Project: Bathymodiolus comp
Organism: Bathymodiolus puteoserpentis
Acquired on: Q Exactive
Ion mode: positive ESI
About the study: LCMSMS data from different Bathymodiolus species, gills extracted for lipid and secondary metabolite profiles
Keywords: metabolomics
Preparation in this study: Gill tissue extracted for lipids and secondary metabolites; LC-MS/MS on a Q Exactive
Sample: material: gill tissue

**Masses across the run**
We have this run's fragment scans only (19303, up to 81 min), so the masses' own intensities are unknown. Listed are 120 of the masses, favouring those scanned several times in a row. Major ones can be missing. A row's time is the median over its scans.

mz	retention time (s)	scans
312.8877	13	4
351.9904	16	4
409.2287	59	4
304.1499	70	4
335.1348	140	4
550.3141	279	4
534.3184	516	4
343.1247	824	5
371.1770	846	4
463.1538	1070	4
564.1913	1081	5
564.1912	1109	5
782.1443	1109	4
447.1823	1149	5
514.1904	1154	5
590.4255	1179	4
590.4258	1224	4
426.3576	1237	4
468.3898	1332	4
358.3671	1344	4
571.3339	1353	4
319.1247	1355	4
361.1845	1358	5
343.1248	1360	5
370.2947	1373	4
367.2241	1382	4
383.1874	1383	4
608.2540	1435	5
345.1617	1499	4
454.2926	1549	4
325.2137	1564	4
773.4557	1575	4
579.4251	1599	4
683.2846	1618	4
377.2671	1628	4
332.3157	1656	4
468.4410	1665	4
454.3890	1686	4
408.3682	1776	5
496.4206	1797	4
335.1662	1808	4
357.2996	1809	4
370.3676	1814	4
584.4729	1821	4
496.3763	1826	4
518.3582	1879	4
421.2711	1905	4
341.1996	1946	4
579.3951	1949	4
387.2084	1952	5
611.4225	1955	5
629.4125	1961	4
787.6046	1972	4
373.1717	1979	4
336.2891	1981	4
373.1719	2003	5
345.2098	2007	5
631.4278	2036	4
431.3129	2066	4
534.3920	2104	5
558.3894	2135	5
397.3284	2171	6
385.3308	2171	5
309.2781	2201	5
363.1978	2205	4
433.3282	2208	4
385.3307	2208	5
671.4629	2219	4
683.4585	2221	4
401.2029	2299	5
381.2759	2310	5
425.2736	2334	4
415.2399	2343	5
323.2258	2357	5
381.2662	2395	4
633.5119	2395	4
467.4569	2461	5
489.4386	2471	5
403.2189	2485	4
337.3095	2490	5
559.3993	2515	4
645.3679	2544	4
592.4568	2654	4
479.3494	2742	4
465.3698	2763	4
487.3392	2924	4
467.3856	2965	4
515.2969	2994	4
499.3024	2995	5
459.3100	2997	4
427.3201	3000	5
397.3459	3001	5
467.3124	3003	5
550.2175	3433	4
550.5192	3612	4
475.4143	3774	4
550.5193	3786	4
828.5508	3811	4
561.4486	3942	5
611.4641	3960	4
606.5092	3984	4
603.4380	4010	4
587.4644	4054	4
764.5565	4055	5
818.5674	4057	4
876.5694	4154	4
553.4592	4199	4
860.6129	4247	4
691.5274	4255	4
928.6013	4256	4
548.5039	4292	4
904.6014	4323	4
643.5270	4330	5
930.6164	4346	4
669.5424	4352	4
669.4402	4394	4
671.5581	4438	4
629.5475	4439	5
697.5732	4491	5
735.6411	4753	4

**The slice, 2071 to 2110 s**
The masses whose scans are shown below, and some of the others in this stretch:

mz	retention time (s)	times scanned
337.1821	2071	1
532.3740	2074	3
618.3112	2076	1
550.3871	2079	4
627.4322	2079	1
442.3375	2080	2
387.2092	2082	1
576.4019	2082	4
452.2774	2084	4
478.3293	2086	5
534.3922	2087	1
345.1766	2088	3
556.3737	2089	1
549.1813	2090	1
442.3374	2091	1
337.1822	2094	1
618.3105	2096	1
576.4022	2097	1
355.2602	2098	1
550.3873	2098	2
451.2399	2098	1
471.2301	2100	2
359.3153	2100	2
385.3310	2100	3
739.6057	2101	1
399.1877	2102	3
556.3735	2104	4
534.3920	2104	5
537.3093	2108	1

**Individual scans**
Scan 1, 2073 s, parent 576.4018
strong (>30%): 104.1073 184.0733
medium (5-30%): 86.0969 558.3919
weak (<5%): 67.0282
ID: [M+H]+ of LPC 22:2, C30H58NO7P (rule-based lipid annotation). Double-bond position and branching are not determined.
Peak assignments: 558.3919 C30H57NO6P+ | 184.0733 C5H15NO4P+ | 104.1073 C5H14NO+ | 86.0969 C5H12N+

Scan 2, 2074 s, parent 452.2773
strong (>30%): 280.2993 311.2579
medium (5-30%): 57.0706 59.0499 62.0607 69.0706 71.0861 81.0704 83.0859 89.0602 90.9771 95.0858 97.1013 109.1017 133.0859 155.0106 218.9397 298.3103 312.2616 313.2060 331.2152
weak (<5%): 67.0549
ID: LPE 16:1, C21H42NO7P, [M+H]+; lysophosphatidylethanolamine by its class-specific fragments.
Peak assignments: 331.2152 C20H29NO3+• | 311.2579 C19H35O3+ | 298.3103 C19H40NO+ | 155.0106 C3H8O5P+ | 133.0859 C6H13O3+ | 109.1017 C8H13+ | 97.1013 C7H13+ | 95.0858 C7H11+ | 89.0602 C4H9O2+ | 83.0859 C6H11+ | 81.0704 C6H9+ | 71.0861 C5H11+ | 69.0706 C5H9+ | 67.0549 C5H7+ | 62.0607 C2H8NO+ | 59.0499 C3H7O+ | 57.0706 C4H9+

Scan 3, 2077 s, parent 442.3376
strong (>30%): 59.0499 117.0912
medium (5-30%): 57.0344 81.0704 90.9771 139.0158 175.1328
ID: [M+NH4]+ of C21H44O8: PPG (7), CC(O)COC(C)COC(C)COC(C)COC(C)COC(C)COC(C)CO, or an isomer much like it. (p = 0.93). Class: Organooxygen compounds.
Peak assignments: 175.1328 C9H19O3+ | 117.0912 C6H13O2+ | 81.0704 C6H9+ | 59.0499 C3H7O+ | 57.0344 C3H5O+
Candidates for C21H44O8 [M+NH4]+, with the chance of each: 0.34 PPG (7), CC(O)COC(C)COC(C)COC(C)COC(C)COC(C)COC(C)CO | 0.06 CC(O)COCC(C)OCC(C)OCC(C)OCC(C)OCC(C)OCC(C)O | 0.60 something else

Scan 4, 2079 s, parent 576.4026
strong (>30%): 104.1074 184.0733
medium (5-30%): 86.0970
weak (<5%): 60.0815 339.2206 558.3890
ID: Level 3: LPC 22:2 | C30H58NO7P | [M+H]+.
Peak assignments: 184.0733 C5H15NO4P+ | 104.1074 C5H14NO+ | 86.0970 C5H12N+ | 60.0815 C3H10N+

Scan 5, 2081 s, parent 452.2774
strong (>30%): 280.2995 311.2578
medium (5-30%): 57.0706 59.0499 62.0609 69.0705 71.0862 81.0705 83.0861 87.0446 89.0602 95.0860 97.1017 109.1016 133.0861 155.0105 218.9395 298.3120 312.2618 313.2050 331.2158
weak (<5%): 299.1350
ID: Fragments are those of a lysophosphatidylethanolamine. Mass fits LPE 16:1, C21H42NO7P, as [M+H]+. Double-bond position and branching are not determined.
Peak assignments: 313.2050 C20H27NO2+• | 311.2578 C19H35O3+ | 298.3120 C19H40NO+ | 155.0105 C3H8O5P+ | 133.0861 C6H13O3+ | 109.1016 C8H13+ | 97.1017 C7H13+ | 95.0860 C7H11+ | 89.0602 C4H9O2+ | 87.0446 C4H7O2+ | 83.0861 C6H11+ | 81.0705 C6H9+ | 71.0862 C5H11+ | 69.0705 C5H9+ | 62.0609 C2H8NO+ | 59.0499 C3H7O+ | 57.0706 C4H9+

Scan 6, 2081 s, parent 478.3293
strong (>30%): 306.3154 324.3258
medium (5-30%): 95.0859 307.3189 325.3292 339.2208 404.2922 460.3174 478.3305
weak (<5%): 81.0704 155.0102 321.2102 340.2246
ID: Lipid LPE O-19:2 (C24H48NO6P, [M+H]+); chains and positions are not fixed. (p = 0.92).
Peak assignments: 478.3305 C24H49NO6P+ (precursor) | 404.2922 C21H43NO4P+ | 306.3154 C21H40N+ | 155.0102 C3H8O5P+ | 95.0859 C7H11+ | 81.0704 C6H9+

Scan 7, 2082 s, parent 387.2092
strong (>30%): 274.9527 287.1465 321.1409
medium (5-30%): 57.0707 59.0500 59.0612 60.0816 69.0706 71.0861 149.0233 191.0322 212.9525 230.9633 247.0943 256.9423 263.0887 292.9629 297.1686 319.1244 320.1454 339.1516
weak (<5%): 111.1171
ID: Low-mass fragments fit 149.0233 C8H5O3+, 71.0861 C5H11+, 69.0706 C5H9+. Possible markers: 149.0233 (phthalate). No formula scored well. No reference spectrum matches.

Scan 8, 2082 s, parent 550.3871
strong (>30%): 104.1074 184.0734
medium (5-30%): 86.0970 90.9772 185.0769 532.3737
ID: [M+H]+ of LPC 20:1, C28H56NO7P (rule-based lipid annotation). Double-bond position and branching are not determined.
Peak assignments: 184.0734 C5H15NO4P+ | 104.1074 C5H14NO+ | 86.0970 C5H12N+

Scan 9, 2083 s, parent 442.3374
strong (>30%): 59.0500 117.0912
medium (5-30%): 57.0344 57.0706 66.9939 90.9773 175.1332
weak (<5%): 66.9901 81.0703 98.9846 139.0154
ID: [M+NH4]+ of C21H44O8: PPG (7), CC(O)COC(C)COC(C)COC(C)COC(C)COC(C)COC(C)CO, or an isomer much like it. (p = 0.92).
Peak assignments: 175.1332 C9H19O3+ | 117.0912 C6H13O2+ | 81.0703 C6H9+ | 59.0500 C3H7O+ | 57.0706 C4H9+ | 57.0344 C3H5O+
Candidates for C21H44O8 [M+NH4]+, with the chance of each: 0.34 PPG (7), CC(O)COC(C)COC(C)COC(C)COC(C)COC(C)COC(C)CO | 0.06 CC(O)COCC(C)OCC(C)OCC(C)OCC(C)OCC(C)OCC(C)O | 0.60 something else

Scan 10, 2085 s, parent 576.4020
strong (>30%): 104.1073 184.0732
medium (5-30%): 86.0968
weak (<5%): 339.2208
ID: Lipid: LPC 22:2 (C30H58NO7P, [M+H]+).
Peak assignments: 184.0732 C5H15NO4P+ | 104.1073 C5H14NO+ | 86.0968 C5H12N+

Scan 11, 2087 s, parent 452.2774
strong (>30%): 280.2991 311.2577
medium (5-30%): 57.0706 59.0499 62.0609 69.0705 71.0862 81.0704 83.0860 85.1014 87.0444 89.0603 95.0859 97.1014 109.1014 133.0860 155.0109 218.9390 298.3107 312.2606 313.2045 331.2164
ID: Fragments are those of a lysophosphatidylethanolamine. Mass fits LPE 16:1, C21H42NO7P, as [M+H]+.
Peak assignments: 298.3107 C19H40NO+ | 155.0109 C3H8O5P+ | 133.0860 C6H13O3+ | 109.1014 C8H13+ | 97.1014 C7H13+ | 95.0859 C7H11+ | 89.0603 C4H9O2+ | 87.0444 C4H7O2+ | 85.1014 C6H13+ | 83.0860 C6H11+ | 81.0704 C6H9+ | 71.0862 C5H11+ | 69.0705 C5H9+ | 62.0609 C2H8NO+ | 59.0499 C3H7O+ | 57.0706 C4H9+

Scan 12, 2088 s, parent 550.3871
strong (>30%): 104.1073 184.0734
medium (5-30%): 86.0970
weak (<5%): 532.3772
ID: [M+H]+ of LPC 20:1, C28H56NO7P (rule-based lipid annotation). The chain is known only by its carbons and double bonds.
Peak assignments: 532.3772 C28H55NO6P+ | 184.0734 C5H15NO4P+ | 104.1073 C5H14NO+ | 86.0970 C5H12N+

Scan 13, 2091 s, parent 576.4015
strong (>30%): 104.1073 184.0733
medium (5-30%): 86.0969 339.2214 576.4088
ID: Lipid: LPC 22:2 (C30H58NO7P, [M+H]+).
Peak assignments: 576.4088 C30H59NO7P+ (precursor) | 184.0733 C5H15NO4P+ | 104.1073 C5H14NO+ | 86.0969 C5H12N+

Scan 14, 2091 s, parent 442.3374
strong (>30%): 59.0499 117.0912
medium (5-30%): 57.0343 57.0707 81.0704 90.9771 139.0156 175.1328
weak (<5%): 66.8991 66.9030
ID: [M+NH4]+ of C21H44O8: PPG (7), CC(O)COC(C)COC(C)COC(C)COC(C)COC(C)COC(C)CO, or an isomer much like it. (p = 0.92).
Peak assignments: 175.1328 C9H19O3+ | 117.0912 C6H13O2+ | 81.0704 C6H9+ | 59.0499 C3H7O+ | 57.0707 C4H9+ | 57.0343 C3H5O+
Candidates for C21H44O8 [M+NH4]+, with the chance of each: 0.34 PPG (7), CC(O)COC(C)COC(C)COC(C)COC(C)COC(C)COC(C)CO | 0.06 CC(O)COCC(C)OCC(C)OCC(C)OCC(C)OCC(C)OCC(C)O | 0.60 something else

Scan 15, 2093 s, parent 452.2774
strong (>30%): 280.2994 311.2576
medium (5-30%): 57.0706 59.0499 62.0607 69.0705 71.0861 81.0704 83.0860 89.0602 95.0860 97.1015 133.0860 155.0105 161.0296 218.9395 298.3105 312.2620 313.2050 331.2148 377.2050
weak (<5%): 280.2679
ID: Fragments are those of a lysophosphatidylethanolamine. Mass fits LPE 16:1, C21H42NO7P, as [M+H]+.
Peak assignments: 313.2050 C20H27NO2+• | 298.3105 C19H40NO+ | 155.0105 C3H8O5P+ | 133.0860 C6H13O3+ | 97.1015 C7H13+ | 95.0860 C7H11+ | 89.0602 C4H9O2+ | 83.0860 C6H11+ | 81.0704 C6H9+ | 71.0861 C5H11+ | 69.0705 C5H9+ | 62.0607 C2H8NO+ | 59.0499 C3H7O+ | 57.0706 C4H9+

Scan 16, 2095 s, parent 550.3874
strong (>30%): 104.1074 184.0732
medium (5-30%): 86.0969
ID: lysophosphatidylcholine; LPC 20:1; C28H56NO7P; [M+H]+.
Peak assignments: 184.0732 C5H15NO4P+ | 104.1074 C5H14NO+ | 86.0969 C5H12N+

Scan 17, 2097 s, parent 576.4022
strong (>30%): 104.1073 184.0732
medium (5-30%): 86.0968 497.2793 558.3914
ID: LPC 22:2, C30H58NO7P, [M+H]+; lysophosphatidylcholine by its class-specific fragments.
Peak assignments: 558.3914 C30H57NO6P+ | 184.0732 C5H15NO4P+ | 104.1073 C5H14NO+ | 86.0968 C5H12N+

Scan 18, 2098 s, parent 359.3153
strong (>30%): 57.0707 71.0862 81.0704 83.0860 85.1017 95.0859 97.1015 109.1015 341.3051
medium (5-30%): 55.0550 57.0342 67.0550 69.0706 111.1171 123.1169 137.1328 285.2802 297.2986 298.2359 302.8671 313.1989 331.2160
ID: [M+H]+ of MG 18:0, C21H42O4; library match, given at the level the spectrum supports.
Peak assignments: 341.3051 C21H41O3+ | 137.1328 C10H17+ | 123.1169 C9H15+ | 111.1171 C8H15+ | 109.1015 C8H13+ | 97.1015 C7H13+ | 95.0859 C7H11+ | 85.1017 C6H13+ | 83.0860 C6H11+ | 81.0704 C6H9+ | 71.0862 C5H11+ | 69.0706 C5H9+ | 67.0550 C5H7+ | 57.0707 C4H9+ | 57.0342 C3H5O+ | 55.0550 C4H7+

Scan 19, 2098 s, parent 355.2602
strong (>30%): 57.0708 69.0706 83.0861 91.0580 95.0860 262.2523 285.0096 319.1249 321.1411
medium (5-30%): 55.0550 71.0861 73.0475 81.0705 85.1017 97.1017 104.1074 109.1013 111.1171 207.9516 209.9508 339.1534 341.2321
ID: Low-mass fragments fit 111.1171 C8H15+, 109.1013 C8H13+, 104.1074 C5H14NO+, 97.1017 C7H13+, 95.0860 C7H11+, 85.1017 C6H13+, 83.0861 C6H11+, 81.0705 C6H9+, 71.0861 C5H11+, 69.0706 C5H9+. Possible markers: 104.1074 (choline). No formula scored well. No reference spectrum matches.

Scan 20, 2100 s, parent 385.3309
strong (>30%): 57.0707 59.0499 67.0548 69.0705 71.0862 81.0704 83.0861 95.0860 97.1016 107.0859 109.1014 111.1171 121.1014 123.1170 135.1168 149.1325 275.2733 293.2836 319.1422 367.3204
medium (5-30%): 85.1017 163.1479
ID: Ion C23H45O4+, likely [M+H]+ of C23H44O4; structure open. (p = 0.93).
Peak assignments: 367.3204 C23H43O3+ | 275.2733 C20H35+ | 163.1479 C12H19+ | 149.1325 C11H17+ | 135.1168 C10H15+ | 123.1170 C9H15+ | 121.1014 C9H13+ | 111.1171 C8H15+ | 109.1014 C8H13+ | 107.0859 C8H11+ | 97.1016 C7H13+ | 95.0860 C7H11+ | 85.1017 C6H13+ | 83.0861 C6H11+ | 81.0704 C6H9+ | 71.0862 C5H11+ | 69.0705 C5H9+ | 67.0548 C5H7+ | 59.0499 C3H7O+ | 57.0707 C4H9+

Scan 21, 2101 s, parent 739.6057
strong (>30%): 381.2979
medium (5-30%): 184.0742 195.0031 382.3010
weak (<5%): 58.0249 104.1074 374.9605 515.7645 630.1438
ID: Appears at about the same time as scan 18, and the two masses fit one molecule, C21H42O4, as [M+H]+ there and [2M+Na]+ here. Probably MG 18:0, C21H42O4, as [2M+Na]+. Another ion of the same compound would help confirm this. (p = 0.88).
Peak assignments: 381.2979 C21H42NaO4+

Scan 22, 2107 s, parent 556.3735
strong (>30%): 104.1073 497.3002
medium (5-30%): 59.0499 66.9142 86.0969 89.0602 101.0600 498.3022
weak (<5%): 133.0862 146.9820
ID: Probably LPC O-20:2, C28H56NO6P, as [M+Na]+. (p = 0.80).
Peak assignments: 497.3002 C25H47NaO6P+ | 146.9820 C2H5NaO4P+ | 104.1073 C5H14NO+ | 101.0600 C5H9O2+ | 86.0969 C5H12N+ | 59.0499 C3H7O+

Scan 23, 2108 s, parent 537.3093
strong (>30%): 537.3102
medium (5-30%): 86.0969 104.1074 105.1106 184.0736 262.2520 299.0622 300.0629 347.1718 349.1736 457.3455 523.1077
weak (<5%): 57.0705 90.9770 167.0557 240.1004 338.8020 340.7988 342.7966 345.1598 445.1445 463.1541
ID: Neutral losses: HPO3 to 457.3455. Low-mass fragments fit 104.1074 C5H14NO+, 86.0969 C5H12N+, 57.0705 C4H9+. Possible markers: 104.1074 (choline). No formula scored well. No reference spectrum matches.

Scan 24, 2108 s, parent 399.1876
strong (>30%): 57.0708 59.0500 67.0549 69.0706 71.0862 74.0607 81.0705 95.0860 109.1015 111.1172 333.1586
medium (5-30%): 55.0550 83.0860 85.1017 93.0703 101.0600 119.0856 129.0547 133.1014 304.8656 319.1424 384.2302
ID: Low-mass fragments fit 133.1014 C10H13+, 129.0547 C6H9O3+, 119.0856 C9H11+, 111.1172 C8H15+, 109.1015 C8H13+, 101.0600 C5H9O2+, 95.0860 C7H11+, 93.0703 C7H9+, 85.1017 C6H13+, 83.0860 C6H11+, 81.0705 C6H9+, 74.0607 C3H8NO+, 71.0862 C5H11+, 69.0706 C5H9+, 67.0549 C5H7+. No formula scored well. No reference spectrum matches.

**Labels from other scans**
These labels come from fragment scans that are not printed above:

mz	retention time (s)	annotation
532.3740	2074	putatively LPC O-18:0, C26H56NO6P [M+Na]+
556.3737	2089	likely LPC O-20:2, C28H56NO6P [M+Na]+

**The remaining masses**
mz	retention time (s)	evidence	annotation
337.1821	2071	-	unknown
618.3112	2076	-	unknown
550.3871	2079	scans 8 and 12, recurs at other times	LPC 20:1, C28H56NO7P [M+H]+ (perhaps background, or a peak's tail)
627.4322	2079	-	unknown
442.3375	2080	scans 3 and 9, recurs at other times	PPG (7) or an isomer, C21H44O8 [M+NH4]+, usually a lab contaminant (perhaps background, or a peak's tail)
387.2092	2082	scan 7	unknown
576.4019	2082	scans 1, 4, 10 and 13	LPC 22:2, C30H58NO7P [M+H]+
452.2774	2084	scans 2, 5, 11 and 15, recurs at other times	LPE 16:1, C21H42NO7P [M+H]+ (perhaps background, or a peak's tail)
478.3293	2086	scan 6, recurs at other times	LPE O-19:2, C24H48NO6P [M+H]+ (perhaps background, or a peak's tail)
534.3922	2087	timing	probably [M+H]+ of the molecule that gives 556.3737 (likely LPC O-20:2)
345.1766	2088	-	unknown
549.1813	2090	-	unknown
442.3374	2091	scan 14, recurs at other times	PPG (7) or an isomer, C21H44O8 [M+NH4]+, usually a lab contaminant (perhaps background, or a peak's tail)
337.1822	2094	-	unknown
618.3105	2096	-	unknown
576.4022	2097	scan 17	LPC 22:2, C30H58NO7P [M+H]+
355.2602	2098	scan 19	unknown
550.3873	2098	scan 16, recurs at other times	LPC 20:1, C28H56NO7P [M+H]+ (perhaps background, or a peak's tail)
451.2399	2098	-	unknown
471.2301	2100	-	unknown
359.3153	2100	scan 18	putatively MG 18:0, C21H42O4 [M+H]+
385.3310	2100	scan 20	probably C23H44O4 [M+H]+
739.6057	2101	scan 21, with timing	probably [2M+Na]+ of the molecule that gives 359.3153 (putatively MG 18:0)
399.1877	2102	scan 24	unknown
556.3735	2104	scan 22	likely LPC O-20:2, C28H56NO6P [M+Na]+
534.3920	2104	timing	probably [M+H]+ of the molecule that gives 556.3735 (likely LPC O-20:2)
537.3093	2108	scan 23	unknown

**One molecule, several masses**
- At 2089 s, 2 masses probably come from one molecule, likely LPC O-20:2 (C28H56NO6P): 556.3737 [M+Na]+ and 534.3922 [M+H]+.
- At 2100 s, 2 masses probably come from one molecule, putatively MG 18:0 (C21H42O4): 359.3153 [M+H]+ and 739.6057 [2M+Na]+.
- At 2104 s, 2 masses probably come from one molecule, likely LPC O-20:2 (C28H56NO6P): 556.3735 [M+Na]+ and 534.3920 [M+H]+.